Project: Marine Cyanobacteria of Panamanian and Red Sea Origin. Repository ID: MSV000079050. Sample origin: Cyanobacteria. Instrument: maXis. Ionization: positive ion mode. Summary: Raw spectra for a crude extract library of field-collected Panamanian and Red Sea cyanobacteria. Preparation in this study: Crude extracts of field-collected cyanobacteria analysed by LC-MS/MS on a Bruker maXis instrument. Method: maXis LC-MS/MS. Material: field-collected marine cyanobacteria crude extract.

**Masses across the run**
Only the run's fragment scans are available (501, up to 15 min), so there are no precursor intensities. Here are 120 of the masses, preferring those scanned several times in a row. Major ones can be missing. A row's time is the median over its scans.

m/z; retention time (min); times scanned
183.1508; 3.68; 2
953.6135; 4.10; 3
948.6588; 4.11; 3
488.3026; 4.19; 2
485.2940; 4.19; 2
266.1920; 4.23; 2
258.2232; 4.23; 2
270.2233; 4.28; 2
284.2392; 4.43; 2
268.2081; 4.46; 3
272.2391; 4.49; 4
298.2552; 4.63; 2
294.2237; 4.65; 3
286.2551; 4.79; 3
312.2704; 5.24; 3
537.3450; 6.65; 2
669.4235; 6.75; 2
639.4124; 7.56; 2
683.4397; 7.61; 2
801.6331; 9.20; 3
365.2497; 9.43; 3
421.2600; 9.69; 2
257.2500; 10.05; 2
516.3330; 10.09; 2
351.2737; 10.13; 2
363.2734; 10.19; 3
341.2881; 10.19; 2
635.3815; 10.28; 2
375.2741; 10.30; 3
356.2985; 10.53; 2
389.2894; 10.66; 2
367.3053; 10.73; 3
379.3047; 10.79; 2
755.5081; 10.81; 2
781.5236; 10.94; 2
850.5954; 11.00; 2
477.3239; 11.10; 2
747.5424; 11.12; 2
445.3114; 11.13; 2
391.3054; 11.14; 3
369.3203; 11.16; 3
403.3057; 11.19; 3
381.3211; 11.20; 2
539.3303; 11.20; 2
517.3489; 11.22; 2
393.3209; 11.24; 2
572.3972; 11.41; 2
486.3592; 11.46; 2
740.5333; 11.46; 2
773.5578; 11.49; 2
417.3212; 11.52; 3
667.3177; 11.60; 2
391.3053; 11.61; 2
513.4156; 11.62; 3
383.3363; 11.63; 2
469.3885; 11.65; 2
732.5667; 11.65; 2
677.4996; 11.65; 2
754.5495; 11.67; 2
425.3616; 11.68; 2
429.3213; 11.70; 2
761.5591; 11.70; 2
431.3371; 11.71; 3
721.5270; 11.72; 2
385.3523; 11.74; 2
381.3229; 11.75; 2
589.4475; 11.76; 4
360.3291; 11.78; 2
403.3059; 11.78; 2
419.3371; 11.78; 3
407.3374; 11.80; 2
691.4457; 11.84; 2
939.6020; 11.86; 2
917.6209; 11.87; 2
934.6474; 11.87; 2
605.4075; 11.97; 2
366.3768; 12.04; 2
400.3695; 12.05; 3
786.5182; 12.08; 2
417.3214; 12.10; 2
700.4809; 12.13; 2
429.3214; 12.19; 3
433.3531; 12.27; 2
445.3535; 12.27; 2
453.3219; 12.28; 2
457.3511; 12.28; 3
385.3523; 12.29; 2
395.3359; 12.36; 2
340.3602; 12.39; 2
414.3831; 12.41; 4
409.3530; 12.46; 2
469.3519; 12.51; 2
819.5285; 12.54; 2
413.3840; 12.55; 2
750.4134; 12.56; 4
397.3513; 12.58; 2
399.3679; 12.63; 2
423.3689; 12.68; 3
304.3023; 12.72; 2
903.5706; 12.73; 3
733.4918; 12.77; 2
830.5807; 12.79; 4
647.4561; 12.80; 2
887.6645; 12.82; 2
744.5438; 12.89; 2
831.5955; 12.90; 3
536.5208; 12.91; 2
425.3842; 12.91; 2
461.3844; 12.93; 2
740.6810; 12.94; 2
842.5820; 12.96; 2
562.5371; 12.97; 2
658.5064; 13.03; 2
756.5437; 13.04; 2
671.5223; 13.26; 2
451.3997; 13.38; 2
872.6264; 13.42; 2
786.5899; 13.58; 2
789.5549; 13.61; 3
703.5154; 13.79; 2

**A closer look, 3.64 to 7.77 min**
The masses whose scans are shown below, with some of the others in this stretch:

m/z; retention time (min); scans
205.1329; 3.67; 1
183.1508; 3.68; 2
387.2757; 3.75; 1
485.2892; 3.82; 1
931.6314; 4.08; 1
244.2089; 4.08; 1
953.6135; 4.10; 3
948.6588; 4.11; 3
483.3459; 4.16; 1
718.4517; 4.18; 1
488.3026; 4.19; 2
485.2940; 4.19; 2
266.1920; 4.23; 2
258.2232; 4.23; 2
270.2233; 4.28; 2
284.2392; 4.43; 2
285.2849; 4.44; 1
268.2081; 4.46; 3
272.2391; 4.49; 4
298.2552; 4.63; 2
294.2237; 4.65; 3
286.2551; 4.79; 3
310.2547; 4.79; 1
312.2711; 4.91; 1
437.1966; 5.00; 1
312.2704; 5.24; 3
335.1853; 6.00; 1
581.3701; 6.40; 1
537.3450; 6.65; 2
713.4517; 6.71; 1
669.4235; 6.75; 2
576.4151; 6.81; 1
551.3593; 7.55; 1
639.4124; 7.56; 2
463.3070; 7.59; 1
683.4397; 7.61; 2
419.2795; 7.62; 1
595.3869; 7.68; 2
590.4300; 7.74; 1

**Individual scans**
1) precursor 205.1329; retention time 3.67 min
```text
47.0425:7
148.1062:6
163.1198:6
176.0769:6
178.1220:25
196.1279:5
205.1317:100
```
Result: Tentative composition C10H18N2NaO+. This scan alone may not settle the call. (p = 0.81).
Annotated peaks:
- 205.1317 precursor
- 178.1220 C9H17NNaO+
- 163.1198 C8H16N2Na+

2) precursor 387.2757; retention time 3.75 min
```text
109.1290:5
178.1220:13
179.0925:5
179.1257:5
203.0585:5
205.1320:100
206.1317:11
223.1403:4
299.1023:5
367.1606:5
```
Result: Ion formula C20H36N4NaO2+; adduct and structure open. This scan alone may not settle the call. (p = 0.95)

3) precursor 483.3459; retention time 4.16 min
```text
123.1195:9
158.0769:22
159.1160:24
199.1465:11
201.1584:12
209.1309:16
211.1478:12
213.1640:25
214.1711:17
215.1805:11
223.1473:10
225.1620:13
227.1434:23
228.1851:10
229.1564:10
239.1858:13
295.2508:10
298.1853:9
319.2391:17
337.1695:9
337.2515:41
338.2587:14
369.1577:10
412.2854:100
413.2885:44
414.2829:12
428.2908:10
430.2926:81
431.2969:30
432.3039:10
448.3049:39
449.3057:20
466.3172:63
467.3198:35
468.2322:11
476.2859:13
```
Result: glycocholic acid, CC(CCC(=O)NCC(=O)O)C1CCC2C3C(O)CC4CC(O)CCC4(C)C3CC(O)C12C or a close isomer (C26H43NO6, [M+NH4]+). (p = 0.93). Likely class: Steroids and steroid derivatives.
Annotated peaks:
- 466.3172 C26H44NO6+
- 449.3057 C25H41N2O5+
- 448.3049 C26H42NO5+
- 430.2926 C26H40NO4+
- 414.2829 C22H40NO6+
- 412.2854 C26H38NO3+
- 227.1434 C16H19O+
- 223.1473 C17H19+
- 215.1805 C16H23+
- 213.1640 C16H21+
- 211.1478 C16H19+
- 201.1584 C10H21N2O2+
- 159.1160 C12H15+
Candidates for C26H43NO6 [M+NH4]+, with the chance of each:
- glycocholic acid, CC(CCC(=O)NCC(=O)O)C1CCC2C3C(O)CC4CC(O)CCC4(C)C3CC(O)C12C, p=0.44
- CC(CCC(=O)NCC(=O)O)C1CCC2C3(O)CCC4CC(O)CCC4(C)C3CC(O)C12C, p=0.07
- CC(CCC(=O)NCC(=O)O)C1CCC2C3CC(O)C4CC(O)CCC4(C)C3CC(O)C12C, p=0.04
- other, p=0.45

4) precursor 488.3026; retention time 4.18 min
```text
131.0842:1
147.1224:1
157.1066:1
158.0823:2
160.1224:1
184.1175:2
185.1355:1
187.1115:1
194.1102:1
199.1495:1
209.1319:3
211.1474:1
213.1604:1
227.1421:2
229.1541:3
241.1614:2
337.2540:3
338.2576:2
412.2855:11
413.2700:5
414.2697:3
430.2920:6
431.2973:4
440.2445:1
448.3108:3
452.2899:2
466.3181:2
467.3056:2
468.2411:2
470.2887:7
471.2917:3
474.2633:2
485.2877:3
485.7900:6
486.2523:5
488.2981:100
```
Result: Elutes with scan 3, and together they fit one molecule, C26H43NO6, as [M+NH4]+ there and [M+Na]+ here. Tentatively glycocholic acid, CC(CCC(=O)NCC(=O)O)C1CCC2C3C(O)CC4CC(O)CCC4(C)C3CC(O)C12C or a related isomer (C26H43NO6, [M+Na]+). (p = 0.57). Likely class: Steroids and steroid derivatives.
Annotated peaks:
- 488.2981 precursor
- 470.2887 C26H41NNaO5+
- 448.3108 C26H42NO5+
- 241.1614 C17H21O+
- 229.1541 C14H22NaO+
- 199.1495 C15H19+
- 158.0823 C7H12NO3+

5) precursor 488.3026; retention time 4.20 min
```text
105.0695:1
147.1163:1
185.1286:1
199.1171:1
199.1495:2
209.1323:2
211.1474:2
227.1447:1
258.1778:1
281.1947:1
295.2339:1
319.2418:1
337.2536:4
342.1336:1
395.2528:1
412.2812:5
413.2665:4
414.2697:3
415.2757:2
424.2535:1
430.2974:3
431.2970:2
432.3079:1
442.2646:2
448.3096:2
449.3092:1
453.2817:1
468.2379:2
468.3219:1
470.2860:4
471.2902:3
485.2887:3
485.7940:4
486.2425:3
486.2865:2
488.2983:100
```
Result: Comes out with scan 3, and the two masses fit one molecule, C26H43NO6, as [M+NH4]+ there and [M+Na]+ here. Tentatively glycocholic acid, CC(CCC(=O)NCC(=O)O)C1CCC2C3C(O)CC4CC(O)CCC4(C)C3CC(O)C12C or a related isomer (C26H43NO6, [M+Na]+). (p = 0.56). Likely class: Steroids and steroid derivatives.
Annotated peaks:
- 488.2983 precursor
- 470.2860 C26H41NNaO5+
- 448.3096 C26H42NO5+
- 413.2665 C24H38NaO4+
- 395.2528 C24H36NaO3+
- 281.1947 C13H29O6+
- 227.1447 C16H19O+
- 199.1495 C15H19+
- 105.0695 C8H9+

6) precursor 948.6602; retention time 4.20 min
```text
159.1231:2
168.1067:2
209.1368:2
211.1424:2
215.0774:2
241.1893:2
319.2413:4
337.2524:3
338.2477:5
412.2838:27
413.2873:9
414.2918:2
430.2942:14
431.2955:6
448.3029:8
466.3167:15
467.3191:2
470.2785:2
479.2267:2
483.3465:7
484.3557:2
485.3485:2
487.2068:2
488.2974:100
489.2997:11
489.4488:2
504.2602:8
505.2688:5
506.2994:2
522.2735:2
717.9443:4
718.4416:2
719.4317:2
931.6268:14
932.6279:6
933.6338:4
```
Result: Elutes with scan 3, and the two masses fit one molecule, C26H43NO6, as [M+NH4]+ there and [2M+NH4]+ here. Tentatively glycocholic acid, CC(CCC(=O)NCC(=O)O)C1CCC2C3C(O)CC4CC(O)CCC4(C)C3CC(O)C12C or a related isomer (C26H43NO6, [2M+NH4]+). Another ion of the same compound would help confirm this. (p = 0.69).
Annotated peaks:
- 931.6268 C52H87N2O12+

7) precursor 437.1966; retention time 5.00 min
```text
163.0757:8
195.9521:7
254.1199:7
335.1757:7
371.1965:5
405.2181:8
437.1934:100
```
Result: Tentative composition C24H30NaO6+. Another ion of the same compound would help confirm this.

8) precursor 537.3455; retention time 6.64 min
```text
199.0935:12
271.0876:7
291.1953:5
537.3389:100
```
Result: Tentatively CC(C)(C)CC(C)(C)c1ccc(OCCOCCOCCOCCOCCOCCOCCO)cc1 (C28H50O8, [M+Na]+). This scan alone may not settle the call. (p = 0.54).
Annotated peaks:
- 537.3389 precursor
- 199.0935 C8H16NaO4+
Candidates for C28H50O8 [M+Na]+, with the chance of each:
- CC(C)(C)CC(C)(C)c1ccc(OCCOCCOCCOCCOCCOCCOCCO)cc1, p=0.54
- other, p=0.46

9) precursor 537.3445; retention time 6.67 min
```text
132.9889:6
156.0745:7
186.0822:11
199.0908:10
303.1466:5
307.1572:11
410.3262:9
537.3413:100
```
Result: Tentative composition C28H50NaO8+. This scan alone may not settle the call.

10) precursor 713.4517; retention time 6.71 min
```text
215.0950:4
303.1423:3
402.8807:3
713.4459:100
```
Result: Tentative composition C36H66NaO12+. Another ion of the same compound would help confirm this.

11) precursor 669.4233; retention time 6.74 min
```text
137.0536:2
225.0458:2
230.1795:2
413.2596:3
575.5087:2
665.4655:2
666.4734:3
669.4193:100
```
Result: Tentative composition C34H62NaO11+. Another ion of the same compound would help confirm this.

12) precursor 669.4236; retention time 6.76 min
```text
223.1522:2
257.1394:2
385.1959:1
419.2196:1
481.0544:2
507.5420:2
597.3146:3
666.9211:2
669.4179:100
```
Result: Tentative composition C34H62NaO11+. Another ion of the same compound would help confirm this.

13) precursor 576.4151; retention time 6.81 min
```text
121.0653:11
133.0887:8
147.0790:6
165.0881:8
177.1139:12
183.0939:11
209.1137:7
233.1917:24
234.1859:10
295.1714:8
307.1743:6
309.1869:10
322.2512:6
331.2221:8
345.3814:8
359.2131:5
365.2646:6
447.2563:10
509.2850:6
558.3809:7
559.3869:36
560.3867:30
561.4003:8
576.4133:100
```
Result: Tentative composition C30H58NO9+. This scan alone may not settle the call. (p = 0.89).
Annotated peaks:
- 576.4133 precursor
- 559.3869 C30H55O9+
- 447.2563 C22H39O9+
- 309.1869 C21H25O2+
- 307.1743 C14H27O7+
- 295.1714 C20H23O2+
- 234.1859 C15H24NO+
- 233.1917 C16H25O+
- 177.1139 C8H17O4+
- 147.0790 C10H11O+
- 121.0653 C8H9O+

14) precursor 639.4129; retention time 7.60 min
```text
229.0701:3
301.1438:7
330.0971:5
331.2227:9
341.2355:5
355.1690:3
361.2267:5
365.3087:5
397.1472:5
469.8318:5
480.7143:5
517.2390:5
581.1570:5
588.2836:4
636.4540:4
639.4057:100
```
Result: Tentative composition C33H60NaO10+. Another ion of the same compound would help confirm this.

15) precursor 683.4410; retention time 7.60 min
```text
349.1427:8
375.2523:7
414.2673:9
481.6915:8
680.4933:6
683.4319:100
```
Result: Tentative composition C35H64NaO11+. Another ion of the same compound would help confirm this.

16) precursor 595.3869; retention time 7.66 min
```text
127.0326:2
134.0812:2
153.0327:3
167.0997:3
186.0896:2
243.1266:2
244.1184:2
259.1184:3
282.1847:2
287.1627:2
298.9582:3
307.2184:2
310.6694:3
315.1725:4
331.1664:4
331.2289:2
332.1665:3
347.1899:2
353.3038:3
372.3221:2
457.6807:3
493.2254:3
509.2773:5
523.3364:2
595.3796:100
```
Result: Tentative composition C31H56NaO9+. Another ion of the same compound would help confirm this.

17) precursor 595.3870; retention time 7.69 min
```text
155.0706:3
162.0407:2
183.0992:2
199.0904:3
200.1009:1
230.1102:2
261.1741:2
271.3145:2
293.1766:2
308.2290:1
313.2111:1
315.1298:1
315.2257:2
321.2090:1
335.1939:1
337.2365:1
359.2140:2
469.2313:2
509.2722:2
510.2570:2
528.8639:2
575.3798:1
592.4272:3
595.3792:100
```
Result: Tentative composition C31H56NaO9+. Another ion of the same compound would help confirm this.

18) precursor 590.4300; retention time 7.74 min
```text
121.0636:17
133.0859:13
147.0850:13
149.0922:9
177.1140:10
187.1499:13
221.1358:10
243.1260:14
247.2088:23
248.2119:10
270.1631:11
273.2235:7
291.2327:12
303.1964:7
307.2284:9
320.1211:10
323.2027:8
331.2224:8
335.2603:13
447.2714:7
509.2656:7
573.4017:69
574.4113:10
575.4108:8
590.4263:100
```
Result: Tentative composition C31H60NO9+. (p = 0.51).
Annotated peaks:
- 590.4263 precursor
- 573.4017 C31H57O9+
- 307.2284 C19H31O3+
- 303.1964 C19H27O3+
- 291.2327 C19H31O2+
- 273.2235 C19H29O+
- 187.1499 C14H19+
- 121.0636 C8H9O+

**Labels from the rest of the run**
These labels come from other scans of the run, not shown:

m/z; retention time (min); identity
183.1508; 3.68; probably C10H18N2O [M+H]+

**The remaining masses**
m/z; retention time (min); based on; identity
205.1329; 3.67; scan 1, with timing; probably [M+Na]+ of the molecule that gives 183.1508 (C10H18N2O)
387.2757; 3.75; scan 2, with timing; probably [2M+Na]+ of the molecule that gives 183.1508 (C10H18N2O)
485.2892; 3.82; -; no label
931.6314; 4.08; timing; probably [2M+H]+ of the molecule that gives 483.3459 (glycocholic acid or an isomer)
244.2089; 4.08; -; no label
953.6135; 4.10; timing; probably [2M+Na]+ of the molecule that gives 483.3459 (glycocholic acid or an isomer)
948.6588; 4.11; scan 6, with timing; probably [2M+NH4]+ of the molecule that gives 483.3459 (glycocholic acid or an isomer)
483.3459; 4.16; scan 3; glycocholic acid or an isomer, C26H43NO6 [M+NH4]+
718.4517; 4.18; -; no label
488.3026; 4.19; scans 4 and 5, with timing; probably [M+Na]+ of the molecule that gives 483.3459 (glycocholic acid or an isomer)
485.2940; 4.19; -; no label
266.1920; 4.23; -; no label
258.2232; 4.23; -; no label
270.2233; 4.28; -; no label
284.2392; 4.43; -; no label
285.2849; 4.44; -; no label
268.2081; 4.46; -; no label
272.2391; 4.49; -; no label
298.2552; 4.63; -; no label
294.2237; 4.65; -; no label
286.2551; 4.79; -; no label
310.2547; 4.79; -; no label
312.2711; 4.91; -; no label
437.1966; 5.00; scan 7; tentatively C24H30NaO6+
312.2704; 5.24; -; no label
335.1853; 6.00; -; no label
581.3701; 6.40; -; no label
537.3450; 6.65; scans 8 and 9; tentatively CC(C)(C)CC(C)(C)c1ccc(OCCOCCOCCOCCOCCOCCOCCO)cc1, C28H50O8 [M+Na]+, usually a lab contaminant
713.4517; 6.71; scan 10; tentatively C36H66NaO12+
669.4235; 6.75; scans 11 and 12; tentatively C34H62NaO11+
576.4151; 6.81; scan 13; tentatively C30H58NO9+
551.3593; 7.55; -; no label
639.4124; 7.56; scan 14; tentatively C33H60NaO10+
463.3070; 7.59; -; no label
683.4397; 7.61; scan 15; tentatively C35H64NaO11+
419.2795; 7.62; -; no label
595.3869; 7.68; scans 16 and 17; tentatively C31H56NaO9+
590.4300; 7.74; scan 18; tentatively C31H60NO9+

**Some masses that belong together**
- At 3.68 min, 3 masses probably come from one molecule, C10H18N2O: 183.1508 [M+H]+, 205.1329 [M+Na]+ and 387.2757 [2M+Na]+.
- At 4.16 min, 5 masses probably come from one molecule, glycocholic acid or an isomer (C26H43NO6): 483.3459 [M+NH4]+, 488.3026 [M+Na]+, 931.6314 [2M+H]+, 953.6135 [2M+Na]+ and 948.6588 [2M+NH4]+.